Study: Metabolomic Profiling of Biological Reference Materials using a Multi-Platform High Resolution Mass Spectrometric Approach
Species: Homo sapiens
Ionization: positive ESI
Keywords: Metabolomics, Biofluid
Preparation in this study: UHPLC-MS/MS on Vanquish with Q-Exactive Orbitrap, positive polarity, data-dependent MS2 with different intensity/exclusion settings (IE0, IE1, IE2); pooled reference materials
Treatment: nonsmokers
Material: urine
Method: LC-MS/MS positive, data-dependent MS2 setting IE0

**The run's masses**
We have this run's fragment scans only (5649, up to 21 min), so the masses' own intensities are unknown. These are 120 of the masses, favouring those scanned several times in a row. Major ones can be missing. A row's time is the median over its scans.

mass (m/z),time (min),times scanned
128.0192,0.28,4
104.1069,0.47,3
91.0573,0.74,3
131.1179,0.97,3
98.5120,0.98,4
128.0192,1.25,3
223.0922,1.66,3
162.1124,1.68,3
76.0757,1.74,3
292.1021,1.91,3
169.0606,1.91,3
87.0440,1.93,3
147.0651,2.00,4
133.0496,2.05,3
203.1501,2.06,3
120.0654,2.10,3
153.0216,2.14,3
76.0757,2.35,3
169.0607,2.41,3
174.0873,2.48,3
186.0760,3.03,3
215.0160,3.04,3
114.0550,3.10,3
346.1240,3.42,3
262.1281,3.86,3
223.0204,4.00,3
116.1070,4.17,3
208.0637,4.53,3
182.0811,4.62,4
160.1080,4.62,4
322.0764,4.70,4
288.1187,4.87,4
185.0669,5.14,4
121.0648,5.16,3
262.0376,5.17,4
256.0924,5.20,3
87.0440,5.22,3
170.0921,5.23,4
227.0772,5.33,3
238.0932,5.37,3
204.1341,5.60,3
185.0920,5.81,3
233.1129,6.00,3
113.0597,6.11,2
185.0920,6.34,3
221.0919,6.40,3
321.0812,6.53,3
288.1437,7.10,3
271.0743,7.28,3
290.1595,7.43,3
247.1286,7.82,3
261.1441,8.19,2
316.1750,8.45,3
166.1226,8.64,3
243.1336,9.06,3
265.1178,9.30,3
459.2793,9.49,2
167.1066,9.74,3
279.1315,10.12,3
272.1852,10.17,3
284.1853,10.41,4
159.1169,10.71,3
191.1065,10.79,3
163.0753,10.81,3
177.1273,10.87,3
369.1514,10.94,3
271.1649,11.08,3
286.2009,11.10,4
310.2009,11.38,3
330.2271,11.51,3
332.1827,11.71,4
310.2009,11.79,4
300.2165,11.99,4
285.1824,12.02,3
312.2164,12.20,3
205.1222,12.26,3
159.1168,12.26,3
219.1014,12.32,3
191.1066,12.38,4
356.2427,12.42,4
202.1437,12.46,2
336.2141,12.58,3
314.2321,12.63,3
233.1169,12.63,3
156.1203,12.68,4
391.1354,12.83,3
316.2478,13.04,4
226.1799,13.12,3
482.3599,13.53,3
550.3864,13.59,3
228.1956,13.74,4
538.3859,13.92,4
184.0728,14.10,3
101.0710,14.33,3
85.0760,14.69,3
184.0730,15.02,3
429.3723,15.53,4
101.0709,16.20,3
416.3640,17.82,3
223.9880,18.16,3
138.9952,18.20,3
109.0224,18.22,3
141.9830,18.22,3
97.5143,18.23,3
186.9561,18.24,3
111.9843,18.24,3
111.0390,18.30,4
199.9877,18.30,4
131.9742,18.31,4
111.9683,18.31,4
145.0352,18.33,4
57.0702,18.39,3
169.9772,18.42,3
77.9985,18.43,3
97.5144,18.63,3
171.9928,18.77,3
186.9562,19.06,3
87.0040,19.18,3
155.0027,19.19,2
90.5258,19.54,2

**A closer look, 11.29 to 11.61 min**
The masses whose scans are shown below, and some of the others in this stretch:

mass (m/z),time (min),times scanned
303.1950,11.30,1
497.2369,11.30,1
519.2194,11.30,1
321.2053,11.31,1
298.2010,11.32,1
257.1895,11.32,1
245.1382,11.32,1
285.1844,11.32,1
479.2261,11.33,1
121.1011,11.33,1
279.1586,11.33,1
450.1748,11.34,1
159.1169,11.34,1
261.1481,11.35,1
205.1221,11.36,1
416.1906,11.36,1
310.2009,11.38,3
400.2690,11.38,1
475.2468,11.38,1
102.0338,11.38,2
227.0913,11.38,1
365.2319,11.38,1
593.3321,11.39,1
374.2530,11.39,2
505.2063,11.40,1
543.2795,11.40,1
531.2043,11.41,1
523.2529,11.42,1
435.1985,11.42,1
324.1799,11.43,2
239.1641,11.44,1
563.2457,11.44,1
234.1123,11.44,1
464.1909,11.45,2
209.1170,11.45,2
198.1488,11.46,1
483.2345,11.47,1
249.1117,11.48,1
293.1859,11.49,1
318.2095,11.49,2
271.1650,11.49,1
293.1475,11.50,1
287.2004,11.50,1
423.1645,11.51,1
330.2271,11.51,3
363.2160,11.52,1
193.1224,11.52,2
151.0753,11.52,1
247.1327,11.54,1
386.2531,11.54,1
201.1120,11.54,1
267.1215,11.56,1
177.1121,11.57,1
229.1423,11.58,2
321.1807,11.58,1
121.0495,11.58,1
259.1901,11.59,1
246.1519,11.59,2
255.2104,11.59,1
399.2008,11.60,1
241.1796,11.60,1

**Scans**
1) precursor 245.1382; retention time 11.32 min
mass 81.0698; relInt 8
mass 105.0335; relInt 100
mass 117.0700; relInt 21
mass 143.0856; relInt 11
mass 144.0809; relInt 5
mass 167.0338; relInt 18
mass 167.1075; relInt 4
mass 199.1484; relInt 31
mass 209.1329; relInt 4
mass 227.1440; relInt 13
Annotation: Tentative composition C12H21O5+. Confidence 0.53.
Peaks: 167.1075 C10H15O2+ loss of C2H6O3 | 143.0856 C11H11+ | 117.0700 C9H9+ | 105.0335 C7H5O+ | 81.0698 C6H9+

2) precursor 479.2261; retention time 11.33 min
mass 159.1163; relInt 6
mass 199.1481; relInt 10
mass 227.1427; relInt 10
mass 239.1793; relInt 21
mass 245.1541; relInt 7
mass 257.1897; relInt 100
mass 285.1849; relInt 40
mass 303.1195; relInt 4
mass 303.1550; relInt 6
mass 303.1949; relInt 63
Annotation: Tentative composition C25H35O9+. Confidence 0.66.
Peaks: 303.1949 C19H27O3+ | 285.1849 C19H25O2+ | 257.1897 C18H25O+ | 245.1541 C16H21O2+ | 239.1793 C18H23+ | 227.1427 C16H19O+ | 199.1481 C15H19+ | 159.1163 C12H15+

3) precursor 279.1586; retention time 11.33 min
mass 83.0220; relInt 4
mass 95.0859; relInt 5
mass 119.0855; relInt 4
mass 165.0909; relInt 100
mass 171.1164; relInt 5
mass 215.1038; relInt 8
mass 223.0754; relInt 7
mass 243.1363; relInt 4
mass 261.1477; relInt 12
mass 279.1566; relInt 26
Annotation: The ion is C16H23O4+. Confidence 0.99.
Possible structures for C16H22O4 [M+H]+ (probability): alpha-Cehc, Cc1c(C)c2c(c(C)c1O)CCC(C)(CCC(=O)O)O2, p=31% | CC(=O)Oc1c(C)c(C)c2c(c1C)CCC(C)(CO)O2, p=7% | CC(=O)OCC1(C)CCc2c(C)c(O)c(C)c(C)c2O1, p=5% | something else, p=57%
Peaks: 279.1566 C16H23O4+ (precursor) | 261.1477 C16H21O3+ loss of H2O | 171.1164 C13H15+ | 165.0909 C10H13O2+ | 95.0859 C7H11+

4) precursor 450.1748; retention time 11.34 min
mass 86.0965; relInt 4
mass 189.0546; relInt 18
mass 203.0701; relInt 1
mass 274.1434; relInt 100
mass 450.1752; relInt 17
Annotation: C22H28NO9+; most likely C22H27NO9 as [M+H]+. No structure assigned. Confidence 0.98.
Possible structures for C22H27NO9 [M+H]+ (probability): O=C(O)C1OC(Oc2cc(C=CC=CC(=O)N3CCCCC3)ccc2O)C(O)C(O)C1O, p=13% | O=C(O)C1OC(Oc2ccc(C=CC=CC(=O)N3CCCCC3)cc2O)C(O)C(O)C1O (in silico), p=12% | something else, p=75%
Peaks: 450.1752 C22H28NO9+ (precursor) | 274.1434 C16H20NO3+ | 189.0546 C11H9O3+ | 86.0965 C5H12N+

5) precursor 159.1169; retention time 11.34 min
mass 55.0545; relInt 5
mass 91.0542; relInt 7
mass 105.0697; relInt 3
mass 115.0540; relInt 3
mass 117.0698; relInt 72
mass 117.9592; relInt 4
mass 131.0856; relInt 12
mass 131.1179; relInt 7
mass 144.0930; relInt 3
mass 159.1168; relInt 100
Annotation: The ion is C12H15+. May be an in-source fragment. Confidence 0.99.
Peaks: 159.1168 C12H15+ (precursor) | 131.0856 C10H11+ loss of C2H4 | 117.0698 C9H9+ loss of C3H6 | 105.0697 C8H9+ loss of C4H6 | 91.0542 C7H7+ loss of C5H8 | 55.0545 C4H7+

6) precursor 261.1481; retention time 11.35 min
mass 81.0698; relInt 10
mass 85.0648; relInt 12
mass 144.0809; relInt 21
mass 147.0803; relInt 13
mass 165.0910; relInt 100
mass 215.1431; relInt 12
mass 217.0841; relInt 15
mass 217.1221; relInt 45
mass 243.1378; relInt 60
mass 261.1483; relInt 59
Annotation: The ion is C16H21O3+. Confidence 1.00.
Peaks: 261.1483 C16H21O3+ (precursor) | 243.1378 C16H19O2+ loss of H2O | 217.1221 C14H17O2+ loss of C2H4O | 215.1431 C15H19O+ loss of CH2O2 | 165.0910 C10H13O2+ loss of C6H8O | 147.0803 C10H11O+ | 85.0648 C5H9O+ | 81.0698 C6H9+

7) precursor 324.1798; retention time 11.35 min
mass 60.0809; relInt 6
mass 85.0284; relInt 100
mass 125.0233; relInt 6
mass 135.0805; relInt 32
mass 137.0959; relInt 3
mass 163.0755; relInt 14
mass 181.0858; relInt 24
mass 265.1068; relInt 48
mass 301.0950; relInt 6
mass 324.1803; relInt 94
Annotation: The ion is C17H26NO5+. Confidence 0.94.
Peaks: 324.1803 C17H26NO5+ (precursor) | 265.1068 C14H17O5+ loss of C3H9N | 181.0858 C10H13O3+ | 163.0755 C10H11O2+ | 135.0805 C9H11O+ | 125.0233 C6H5O3+ | 85.0284 C4H5O2+ | 60.0809 C3H10N+

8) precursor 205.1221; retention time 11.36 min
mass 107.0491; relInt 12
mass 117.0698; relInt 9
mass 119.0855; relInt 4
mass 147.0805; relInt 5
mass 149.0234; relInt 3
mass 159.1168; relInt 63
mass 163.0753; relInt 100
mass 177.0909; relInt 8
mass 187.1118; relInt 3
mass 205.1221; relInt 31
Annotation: The ion is C13H17O2+. Confidence 1.00. Class: Phenylpropanoic acids.
Peaks: 205.1221 C13H17O2+ (precursor) | 177.0909 C11H13O2+ loss of C2H4 | 163.0753 C10H11O2+ loss of C3H6 | 159.1168 C12H15+ loss of CH2O2 | 147.0805 C10H11O+ loss of C3H6O | 119.0855 C9H11+ loss of C4H6O2 | 117.0698 C9H9+ loss of C4H8O2 | 107.0491 C7H7O+ loss of C6H10O

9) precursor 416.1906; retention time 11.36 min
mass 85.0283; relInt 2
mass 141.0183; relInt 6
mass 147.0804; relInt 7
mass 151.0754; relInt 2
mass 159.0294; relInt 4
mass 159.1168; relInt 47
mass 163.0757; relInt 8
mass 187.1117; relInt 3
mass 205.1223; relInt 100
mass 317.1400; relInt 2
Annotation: C19H30NO9+; most likely C19H26O9 as [M+NH4]+. No structure assigned. Confidence 0.98.
Peaks: 205.1223 C13H17O2+ | 163.0757 C10H11O2+ | 159.1168 C12H15+ | 147.0804 C10H11O+ | 141.0183 C6H5O4+

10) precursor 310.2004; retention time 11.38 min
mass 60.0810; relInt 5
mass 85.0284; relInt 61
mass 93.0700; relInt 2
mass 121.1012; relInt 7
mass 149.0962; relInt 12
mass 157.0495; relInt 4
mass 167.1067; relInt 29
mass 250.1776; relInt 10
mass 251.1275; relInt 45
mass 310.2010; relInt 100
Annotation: Level 3: CAR 10:3 | C17H27NO4 | [M+H]+.
Peaks: 310.2010 C17H28NO4+ (precursor) | 251.1275 C14H19O4+ loss of C3H9N | 167.1067 C10H15O2+ | 157.0495 C7H9O4+ | 149.0962 C10H13O+ | 121.1012 C9H13+ | 85.0284 C4H5O2+ | 60.0810 C3H10N+

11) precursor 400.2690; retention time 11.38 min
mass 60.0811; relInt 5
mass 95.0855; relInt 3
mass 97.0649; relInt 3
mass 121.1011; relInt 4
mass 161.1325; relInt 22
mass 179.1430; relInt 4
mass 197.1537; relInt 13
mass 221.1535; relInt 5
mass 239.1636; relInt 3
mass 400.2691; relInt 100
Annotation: The ion is C21H38NO6+. Confidence 0.99.
Peaks: 400.2691 C21H38NO6+ (precursor) | 239.1636 C14H23O3+ | 221.1535 C14H21O2+ | 197.1537 C12H21O2+ | 179.1430 C12H19O+ | 161.1325 C12H17+ | 121.1011 C9H13+ | 97.0649 C6H9O+ | 95.0855 C7H11+ | 60.0811 C3H10N+

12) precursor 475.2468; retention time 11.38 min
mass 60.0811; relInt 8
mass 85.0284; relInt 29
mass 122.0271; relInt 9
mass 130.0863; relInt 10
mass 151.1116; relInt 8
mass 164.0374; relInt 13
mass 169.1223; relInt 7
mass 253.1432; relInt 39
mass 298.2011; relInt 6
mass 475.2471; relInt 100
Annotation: C22H39N2O7S+; most likely C22H38N2O7S as [M+H]+. No structure assigned. This scan alone may not settle the call. Confidence 0.74.
Possible structures for C22H38N2O7S [M+H]+ (probability): CCCCCC=CC(CC(=O)OC(CC(=O)[O-])C[N+](C)(C)C)SCC(NC(C)=O)C(=O)O (in silico), p=8% | CCCCCC=CC(CC(=O)OC(CCC(=O)[O-])[N+](C)(C)C)SCC(NC(C)=O)C(=O)O (in silico), p=4% | something else, p=88%
Peaks: 475.2471 C22H39N2O7S+ (precursor) | 298.2011 C16H28NO4+ | 253.1432 C14H21O4+ | 169.1223 C10H17O2+ | 164.0374 C5H10NO3S+ | 151.1116 C10H15O+ | 130.0863 C6H12NO2+ | 122.0271 C3H8NO2S+ | 85.0284 C4H5O2+ | 60.0811 C3H10N+

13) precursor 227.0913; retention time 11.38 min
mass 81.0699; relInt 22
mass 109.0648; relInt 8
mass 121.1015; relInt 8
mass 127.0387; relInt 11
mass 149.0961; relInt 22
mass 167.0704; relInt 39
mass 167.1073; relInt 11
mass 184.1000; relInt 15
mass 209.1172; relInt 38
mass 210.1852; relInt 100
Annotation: Tentative composition C11H15O5+. This spectrum alone may not be enough to confirm it. Some main peaks are unassigned, so the spectrum may be mixed.

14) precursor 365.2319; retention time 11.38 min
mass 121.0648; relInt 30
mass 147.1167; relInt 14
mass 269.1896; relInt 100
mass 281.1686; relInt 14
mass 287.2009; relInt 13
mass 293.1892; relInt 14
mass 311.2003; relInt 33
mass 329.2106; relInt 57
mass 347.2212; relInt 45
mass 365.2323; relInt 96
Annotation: The ion is C21H33O5+. Confidence 1.00.
Peaks: 365.2323 C21H33O5+ (precursor) | 347.2212 C21H31O4+ loss of H2O | 329.2106 C21H29O3+ loss of 2 H2O | 311.2003 C21H27O2+ loss of 3 H2O | 293.1892 C21H25O+ | 287.2009 C19H27O2+ loss of C2H6O3 | 269.1896 C19H25O+ | 147.1167 C11H15+ | 121.0648 C8H9O+

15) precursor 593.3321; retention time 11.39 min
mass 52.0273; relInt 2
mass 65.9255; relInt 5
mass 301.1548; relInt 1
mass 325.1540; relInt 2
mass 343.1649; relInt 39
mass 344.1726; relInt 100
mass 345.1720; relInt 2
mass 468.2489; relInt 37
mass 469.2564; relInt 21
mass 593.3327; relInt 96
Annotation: C33H45N4O6+; most likely C33H44N4O6 as [M+H]+. No structure assigned. Confidence 0.73.
Possible structures for C33H44N4O6 [M+H]+ (probability): CCC1=C(C)C(Cc2[nH]c(C=C3N=C(CC4NC(=O)C(C)C4CC)C(C)=C3CCC(=O)O)c(CCC(=O)O)c2C)NC1=O (in silico), p=16% | something else, p=84%
Peaks: 593.3327 C33H45N4O6+ (precursor) | 469.2564 C26H35N3O5+• | 468.2489 C26H34N3O5+ | 344.1726 C19H24N2O4+• | 343.1649 C19H23N2O4+

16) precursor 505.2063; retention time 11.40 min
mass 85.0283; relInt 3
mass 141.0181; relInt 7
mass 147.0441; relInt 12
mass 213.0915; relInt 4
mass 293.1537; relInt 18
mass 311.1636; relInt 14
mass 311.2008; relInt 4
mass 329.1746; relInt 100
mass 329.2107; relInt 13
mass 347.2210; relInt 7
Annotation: C26H33O10+; most likely C26H32O10 as [M+H]+. No structure assigned. Confidence 0.78.
Peaks: 329.2107 C21H29O3+ | 329.1746 C20H25O4+ | 311.2008 C21H27O2+ | 311.1636 C20H23O3+ | 293.1537 C20H21O2+ | 213.0915 C14H13O2+ | 147.0441 C9H7O2+ | 141.0181 C6H5O4+

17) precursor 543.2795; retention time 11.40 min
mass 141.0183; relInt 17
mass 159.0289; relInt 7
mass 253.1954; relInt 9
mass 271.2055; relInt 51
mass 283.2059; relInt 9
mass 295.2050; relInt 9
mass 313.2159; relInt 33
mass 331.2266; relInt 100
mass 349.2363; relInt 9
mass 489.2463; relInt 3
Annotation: C27H43O11+; most likely C27H42O11 as [M+H]+. No structure assigned. Confidence 0.81.
Possible structures for C27H42O11 [M+H]+ (probability): Cortolone-3-glucuronide, CC12CC(OC3OC(C(=O)O)C(O)C(O)C3O)CCC1CCC1C2C(=O)CC2(C)C1CCC2(O)C(O)CO, p=49% | CC12CCC(OC3OC(C(=O)O)C(O)C(O)C3O)CC1CCC1C2C(=O)CC2(C)C1CCC2(O)C(O)CO, p=12% | something else, p=39%
Peaks: 349.2363 C21H33O4+ | 331.2266 C21H31O3+ | 313.2159 C21H29O2+ | 295.2050 C21H27O+ | 283.2059 C20H27O+ | 271.2055 C19H27O+ | 253.1954 C19H25+ | 159.0289 C6H7O5+ | 141.0183 C6H5O4+

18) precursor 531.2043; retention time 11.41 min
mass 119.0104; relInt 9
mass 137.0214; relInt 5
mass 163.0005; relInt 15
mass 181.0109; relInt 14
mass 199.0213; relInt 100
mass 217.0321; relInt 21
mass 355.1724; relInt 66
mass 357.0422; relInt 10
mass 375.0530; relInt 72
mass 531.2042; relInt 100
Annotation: C22H36NaO13+; most likely C22H36O13 as [M+Na]+. No structure assigned. Confidence 0.99.
Peaks: 531.2042 C22H36NaO13+ (precursor) | 375.0530 C12H16NaO12+ | 357.0422 C12H14NaO11+ | 355.1724 C16H28NaO7+ | 217.0321 C6H10NaO7+ | 199.0213 C6H8NaO6+ | 181.0109 C6H6NaO5+ | 163.0005 C6H4NaO4+ | 137.0214 C5H6NaO3+ | 119.0104 C5H4NaO2+

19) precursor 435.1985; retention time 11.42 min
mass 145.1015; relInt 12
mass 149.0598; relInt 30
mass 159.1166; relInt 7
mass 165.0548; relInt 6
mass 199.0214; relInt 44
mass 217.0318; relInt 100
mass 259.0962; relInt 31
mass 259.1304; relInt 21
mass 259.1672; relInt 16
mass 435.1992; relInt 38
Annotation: C21H32NaO8+; most likely C21H32O8 as [M+Na]+. No structure assigned. Confidence 0.95.
Peaks: 435.1992 C21H32NaO8+ (precursor) | 259.1672 C15H24NaO2+ | 259.1304 C14H20NaO3+ | 217.0318 C6H10NaO7+ | 199.0214 C6H8NaO6+ | 165.0548 C9H9O3+ | 159.1166 C12H15+ | 149.0598 C9H9O2+ | 145.1015 C11H13+

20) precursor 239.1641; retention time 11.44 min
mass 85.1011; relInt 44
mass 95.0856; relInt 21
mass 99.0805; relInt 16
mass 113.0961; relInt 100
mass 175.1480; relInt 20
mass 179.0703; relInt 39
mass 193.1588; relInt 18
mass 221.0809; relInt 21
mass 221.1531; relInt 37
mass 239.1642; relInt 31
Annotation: The ion is C14H23O3+. Confidence 1.00.
Peaks: 239.1642 C14H23O3+ (precursor) | 221.1531 C14H21O2+ loss of H2O | 193.1588 C13H21O+ loss of CH2O2 | 175.1480 C13H19+ loss of CH2O2 + H2O | 113.0961 C7H13O+ | 99.0805 C6H11O+ | 95.0856 C7H11+ | 85.1011 C6H13+

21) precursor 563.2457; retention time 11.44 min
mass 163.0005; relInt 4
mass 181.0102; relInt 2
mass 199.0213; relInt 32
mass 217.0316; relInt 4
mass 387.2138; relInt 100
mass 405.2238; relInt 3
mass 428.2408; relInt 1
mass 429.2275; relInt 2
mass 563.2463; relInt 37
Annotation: C27H40NaO11+; most likely C27H40O11 as [M+Na]+. No structure assigned. Confidence 0.98.
Possible structures for C27H40O11 [M+Na]+ (probability): Tetrahydroaldosterone-3-glucuronide, CC12CCC(OC3OC(C(=O)O)C(O)C(O)C3O)CC1CCC1C2C2CC3(C(O)O2)C(C(=O)CO)CCC13, p=16% | CC12CCC(O)CC1CCC1C2C(=O)CC2(C)C1CCC2(O)C(=O)COC1OC(C(=O)O)C(O)C(O)C1O, p=12% | something else, p=72%
Peaks: 563.2463 C27H40NaO11+ (precursor) | 387.2138 C21H32NaO5+ | 199.0213 C6H8NaO6+

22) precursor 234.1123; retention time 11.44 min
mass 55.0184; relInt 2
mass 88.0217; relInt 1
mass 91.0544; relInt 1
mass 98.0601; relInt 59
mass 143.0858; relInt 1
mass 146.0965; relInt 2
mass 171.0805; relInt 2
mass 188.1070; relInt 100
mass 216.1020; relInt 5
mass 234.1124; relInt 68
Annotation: C13H16NO3+; most likely C13H15NO3 as [M+H]+. No structure assigned. Confidence 0.87.
Possible structures for C13H15NO3 [M+H]+ (probability): 2-(6-oxopiperidin-2-yl)-2-phenylacetic acid, O=C1CCCC(C(C(=O)O)c2ccccc2)N1, p=23% | something else, p=77%
Peaks: 234.1124 C13H16NO3+ (precursor) | 216.1020 C13H14NO2+ loss of H2O | 188.1070 C12H14NO+ loss of CH2O2 | 98.0601 C5H8NO+

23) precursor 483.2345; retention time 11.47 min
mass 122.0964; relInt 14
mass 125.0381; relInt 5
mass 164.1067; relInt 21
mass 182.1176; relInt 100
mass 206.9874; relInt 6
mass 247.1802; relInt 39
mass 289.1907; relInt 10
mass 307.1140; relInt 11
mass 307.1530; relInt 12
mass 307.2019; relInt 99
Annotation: Formula candidates: C23H35N2O9+, score 0.18. Losses from the precursor: C6H8O6 to 307.2019. Fragments with one fitting formula: 164.1067 C10H14NO+, 122.0964 C8H12N+.

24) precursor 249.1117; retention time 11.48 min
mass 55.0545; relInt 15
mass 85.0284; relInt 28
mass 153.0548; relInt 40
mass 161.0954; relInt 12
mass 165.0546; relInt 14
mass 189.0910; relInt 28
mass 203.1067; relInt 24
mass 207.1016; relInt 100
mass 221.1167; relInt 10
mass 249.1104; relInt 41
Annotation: The ion is C14H17O4+. Confidence 1.00.
Peaks: 249.1104 C14H17O4+ (precursor) | 221.1167 C13H17O3+ loss of CO | 207.1016 C12H15O3+ loss of C2H2O | 203.1067 C13H15O2+ loss of CH2O2 | 189.0910 C12H13O2+ loss of C2H4O2 | 165.0546 C9H9O3+ loss of C5H8O | 161.0954 C11H13O+ loss of C3H4O3 | 153.0548 C8H9O3+ loss of C6H8O | 85.0284 C4H5O2+ | 55.0545 C4H7+

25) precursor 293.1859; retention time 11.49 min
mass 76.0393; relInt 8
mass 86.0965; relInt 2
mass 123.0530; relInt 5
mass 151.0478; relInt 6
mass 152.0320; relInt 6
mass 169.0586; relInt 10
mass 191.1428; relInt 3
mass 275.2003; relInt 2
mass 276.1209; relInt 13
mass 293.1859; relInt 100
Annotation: Fragments with one fitting formula: 86.0965 C5H12N+, 76.0393 C2H6NO2+. Often a marker: 86.0965 (leucine or isoleucine immonium); isomers are possible.

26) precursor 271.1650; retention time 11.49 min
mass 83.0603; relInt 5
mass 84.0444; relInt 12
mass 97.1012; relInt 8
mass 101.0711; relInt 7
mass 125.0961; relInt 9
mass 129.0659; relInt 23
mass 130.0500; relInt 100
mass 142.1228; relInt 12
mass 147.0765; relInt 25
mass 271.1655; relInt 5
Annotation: C13H23N2O4+; most likely C13H22N2O4 as [M+H]+. No structure assigned. Confidence 0.92.
Peaks: 271.1655 C13H23N2O4+ (precursor) | 147.0765 C5H11N2O3+ | 142.1228 C8H16NO+ | 130.0500 C5H8NO3+ | 129.0659 C5H9N2O2+ | 125.0961 C8H13O+ | 101.0711 C4H9N2O+ | 97.1012 C7H13+ | 84.0444 C4H6NO+ | 83.0603 C4H7N2+

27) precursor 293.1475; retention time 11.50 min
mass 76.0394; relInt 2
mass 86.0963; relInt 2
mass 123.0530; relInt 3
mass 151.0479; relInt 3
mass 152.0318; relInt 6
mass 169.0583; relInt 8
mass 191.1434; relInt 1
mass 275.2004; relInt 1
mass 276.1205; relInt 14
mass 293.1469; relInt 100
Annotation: Comes out with scan 26, and the two masses fit one molecule, C13H22N2O4, as [M+H]+ there and [M+Na]+ here. A weak lead: FA 8:1 amide of glutamine, C13H22N2O4, [M+Na]+. Confidence 0.55.
Peaks: 293.1469 C13H22N2NaO4+ (precursor) | 276.1205 C13H19NNaO4+ loss of NH3 | 169.0583 C5H10N2NaO3+ | 152.0318 C5H7NNaO3+ | 151.0479 C5H8N2NaO2+ | 123.0530 C4H8N2NaO+ | 86.0963 C5H12N+ | 76.0394 C2H6NO2+

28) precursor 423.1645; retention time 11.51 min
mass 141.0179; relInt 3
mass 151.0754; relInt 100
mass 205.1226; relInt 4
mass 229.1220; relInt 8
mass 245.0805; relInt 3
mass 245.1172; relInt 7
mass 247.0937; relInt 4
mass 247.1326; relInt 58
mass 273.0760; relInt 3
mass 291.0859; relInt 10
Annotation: Tentative composition C21H27O9+. Confidence 0.61.
Possible structures for C21H28O10 [M+H-H2O]+ (probability): gamma-CEHC glucuronide, Cc1c(OC2OC(C(=O)O)C(O)C(O)C2O)cc2c(c1C)OC(C)(CCC(=O)O)CC2, p=28% | something else, p=72%
Peaks: 291.0859 C15H15O6+ | 247.1326 C15H19O3+ | 245.1172 C15H17O3+ | 229.1220 C15H17O2+ | 151.0754 C9H11O2+

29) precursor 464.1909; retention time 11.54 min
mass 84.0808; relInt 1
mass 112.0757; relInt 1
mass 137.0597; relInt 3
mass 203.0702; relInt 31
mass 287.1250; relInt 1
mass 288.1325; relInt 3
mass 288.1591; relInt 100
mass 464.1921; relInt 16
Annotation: C23H30NO9+; most likely C23H29NO9 as [M+H]+. No structure assigned. Confidence 0.98. Class: Organooxygen compounds.
Possible structures for C23H29NO9 [M+H]+ (probability): COc1cc(C=CC=CC(=O)N2CCCCC2)ccc1OC1OC(C(=O)O)C(O)C(O)C1O (in silico), p=21% | COc1ccc(C=CC=CC(=O)N2CCCCC2)cc1OC1OC(C(=O)O)C(O)C(O)C1O (in silico), p=3% | something else, p=76%
Peaks: 464.1921 C23H30NO9+ (precursor) | 288.1591 C17H22NO3+ | 203.0702 C12H11O3+

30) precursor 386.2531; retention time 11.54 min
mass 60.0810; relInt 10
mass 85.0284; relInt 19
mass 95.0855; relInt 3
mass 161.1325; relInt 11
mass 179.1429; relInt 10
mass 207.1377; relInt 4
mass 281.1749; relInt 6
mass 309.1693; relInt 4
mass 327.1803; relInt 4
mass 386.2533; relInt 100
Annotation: Level 3: CAR 13:2;O2 | C20H35NO6 | [M+H]+. The places of the oxygens and of any double bond are not determined.
Peaks: 386.2533 C20H36NO6+ (precursor) | 327.1803 C17H27O6+ loss of C3H9N | 309.1693 C17H25O5+ | 281.1749 C16H25O4+ | 207.1377 C13H19O2+ | 179.1429 C12H19O+ | 161.1325 C12H17+ | 95.0855 C7H11+ | 85.0284 C4H5O2+ | 60.0810 C3H10N+

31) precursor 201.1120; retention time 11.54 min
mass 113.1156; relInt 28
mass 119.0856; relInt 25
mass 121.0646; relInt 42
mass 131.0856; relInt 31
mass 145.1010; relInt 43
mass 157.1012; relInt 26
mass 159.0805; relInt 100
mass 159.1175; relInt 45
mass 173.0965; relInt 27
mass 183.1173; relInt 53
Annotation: C10H17O4+; most likely C10H16O4 as [M+H]+. No structure assigned.

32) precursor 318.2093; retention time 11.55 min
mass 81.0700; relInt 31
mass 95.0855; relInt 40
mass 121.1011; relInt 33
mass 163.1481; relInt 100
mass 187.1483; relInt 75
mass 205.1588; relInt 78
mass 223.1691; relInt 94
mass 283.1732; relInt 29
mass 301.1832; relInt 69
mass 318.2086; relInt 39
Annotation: C16H32NO3S+; most likely C16H28O3S as [M+NH4]+. No structure assigned. Confidence 0.83.
Peaks: 318.2086 C16H32NO3S+ (precursor) | 301.1832 C16H29O3S+ loss of NH3 | 283.1732 C16H27O2S+ loss of H2O + NH3 | 223.1691 C14H23O2+ | 205.1588 C14H21O+ | 187.1483 C14H19+ | 163.1481 C12H19+ | 121.1011 C9H13+ | 95.0855 C7H11+ | 81.0700 C6H9+

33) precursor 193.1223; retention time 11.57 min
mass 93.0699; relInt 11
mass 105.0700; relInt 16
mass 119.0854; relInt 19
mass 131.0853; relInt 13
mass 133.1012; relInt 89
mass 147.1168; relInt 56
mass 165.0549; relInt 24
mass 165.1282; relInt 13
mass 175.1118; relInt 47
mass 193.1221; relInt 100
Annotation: [M+H-H2O]+ of C12H18O3; probably Jasmonic acid, CCC=CCC1C(=O)CCC1CC(=O)O or a near isomer. Confidence 0.78.
Possible structures for C12H18O3 [M+H-H2O]+ (probability): Jasmonic acid, CCC=CCC1C(=O)CCC1CC(=O)O, p=36% | something else, p=64%
Peaks: 193.1221 C12H17O2+ (precursor) | 175.1118 C12H15O+ loss of H2O | 165.1282 C11H17O+ loss of CO | 147.1168 C11H15+ loss of CH2O2 | 133.1012 C10H13+ loss of C2H4O2 | 131.0853 C10H11+ loss of C2H6O2 | 119.0854 C9H11+ loss of C3H6O2 | 105.0700 C8H9+ loss of C4H8O2 | 93.0699 C7H9+

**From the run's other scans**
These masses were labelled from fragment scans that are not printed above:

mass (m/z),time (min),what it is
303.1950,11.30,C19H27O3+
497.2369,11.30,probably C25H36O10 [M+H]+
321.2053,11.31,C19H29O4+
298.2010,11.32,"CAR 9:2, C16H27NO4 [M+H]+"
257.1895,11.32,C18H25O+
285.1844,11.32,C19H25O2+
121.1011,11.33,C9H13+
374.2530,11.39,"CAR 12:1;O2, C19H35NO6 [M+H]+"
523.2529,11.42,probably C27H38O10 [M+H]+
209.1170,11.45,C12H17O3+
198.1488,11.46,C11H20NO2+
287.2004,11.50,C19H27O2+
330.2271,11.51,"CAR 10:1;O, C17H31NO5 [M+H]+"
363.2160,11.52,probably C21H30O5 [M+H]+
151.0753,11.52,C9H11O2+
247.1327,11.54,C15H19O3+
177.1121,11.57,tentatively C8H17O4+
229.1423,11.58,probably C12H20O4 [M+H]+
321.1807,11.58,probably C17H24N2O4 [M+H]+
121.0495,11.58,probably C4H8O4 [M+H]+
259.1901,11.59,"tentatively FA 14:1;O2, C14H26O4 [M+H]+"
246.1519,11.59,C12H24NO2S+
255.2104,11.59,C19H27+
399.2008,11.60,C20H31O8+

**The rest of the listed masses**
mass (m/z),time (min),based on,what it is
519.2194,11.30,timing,probably [M+Na]+ of the molecule that gives 497.2369 (C25H36O10)
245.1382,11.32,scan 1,tentatively C12H21O5+
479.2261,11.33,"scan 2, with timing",probably [M+H-H2O]+ of the molecule that gives 497.2369 (C25H36O10)
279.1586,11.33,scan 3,C16H23O4+
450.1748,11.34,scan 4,probably C22H27NO9 [M+H]+
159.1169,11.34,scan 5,C12H15+
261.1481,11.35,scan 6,C16H21O3+
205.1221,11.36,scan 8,C13H17O2+
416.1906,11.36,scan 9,probably C19H26O9 [M+NH4]+
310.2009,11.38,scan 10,"CAR 10:3, C17H27NO4 [M+H]+"
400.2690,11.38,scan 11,C21H38NO6+
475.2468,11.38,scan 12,probably C22H38N2O7S [M+H]+
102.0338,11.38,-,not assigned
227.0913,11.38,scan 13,tentatively C11H15O5+ (the spectrum may be mixed)
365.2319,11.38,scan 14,C21H33O5+
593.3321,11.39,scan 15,probably C33H44N4O6 [M+H]+
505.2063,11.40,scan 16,probably C26H32O10 [M+H]+
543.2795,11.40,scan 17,probably C27H42O11 [M+H]+
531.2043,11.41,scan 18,probably C22H36O13 [M+Na]+
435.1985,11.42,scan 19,probably C21H32O8 [M+Na]+
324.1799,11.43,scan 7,C17H26NO5+
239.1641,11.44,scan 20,C14H23O3+
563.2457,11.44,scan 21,probably C27H40O11 [M+Na]+
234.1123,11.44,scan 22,probably C13H15NO3 [M+H]+
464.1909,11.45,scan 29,probably C23H29NO9 [M+H]+
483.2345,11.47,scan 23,not assigned
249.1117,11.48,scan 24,C14H17O4+
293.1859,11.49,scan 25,not assigned
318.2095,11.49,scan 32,probably C16H28O3S [M+NH4]+
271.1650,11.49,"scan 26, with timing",probably [M+H]+ of the molecule that gives 293.1475 (tentatively FA 8:1 amide of glutamine)
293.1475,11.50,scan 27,"tentatively FA 8:1 amide of glutamine, C13H22N2O4 [M+Na]+"
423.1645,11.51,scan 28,tentatively C21H27O9+
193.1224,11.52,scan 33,"likely Jasmonic acid or an isomer, C12H18O3 [M+H-H2O]+"
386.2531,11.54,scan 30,"CAR 13:2;O2, C20H35NO6 [M+H]+"
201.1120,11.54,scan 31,probably C10H16O4 [M+H]+
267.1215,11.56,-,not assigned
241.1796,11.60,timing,probably [M+H-H2O]+ of the molecule that gives 259.1901 (tentatively FA 14:1;O2)

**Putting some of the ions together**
- At 11.30 min, 3 masses probably come from one molecule, C25H36O10: 497.2369 [M+H]+, 519.2194 [M+Na]+ and 479.2261 [M+H-H2O]+.
- At 11.50 min, 2 masses probably come from one molecule, tentatively FA 8:1 amide of glutamine (C13H22N2O4): 293.1475 [M+Na]+ and 271.1650 [M+H]+.
- At 11.59 min, 2 masses probably come from one molecule, tentatively FA 14:1;O2 (C14H26O4): 259.1901 [M+H]+ and 241.1796 [M+H-H2O]+.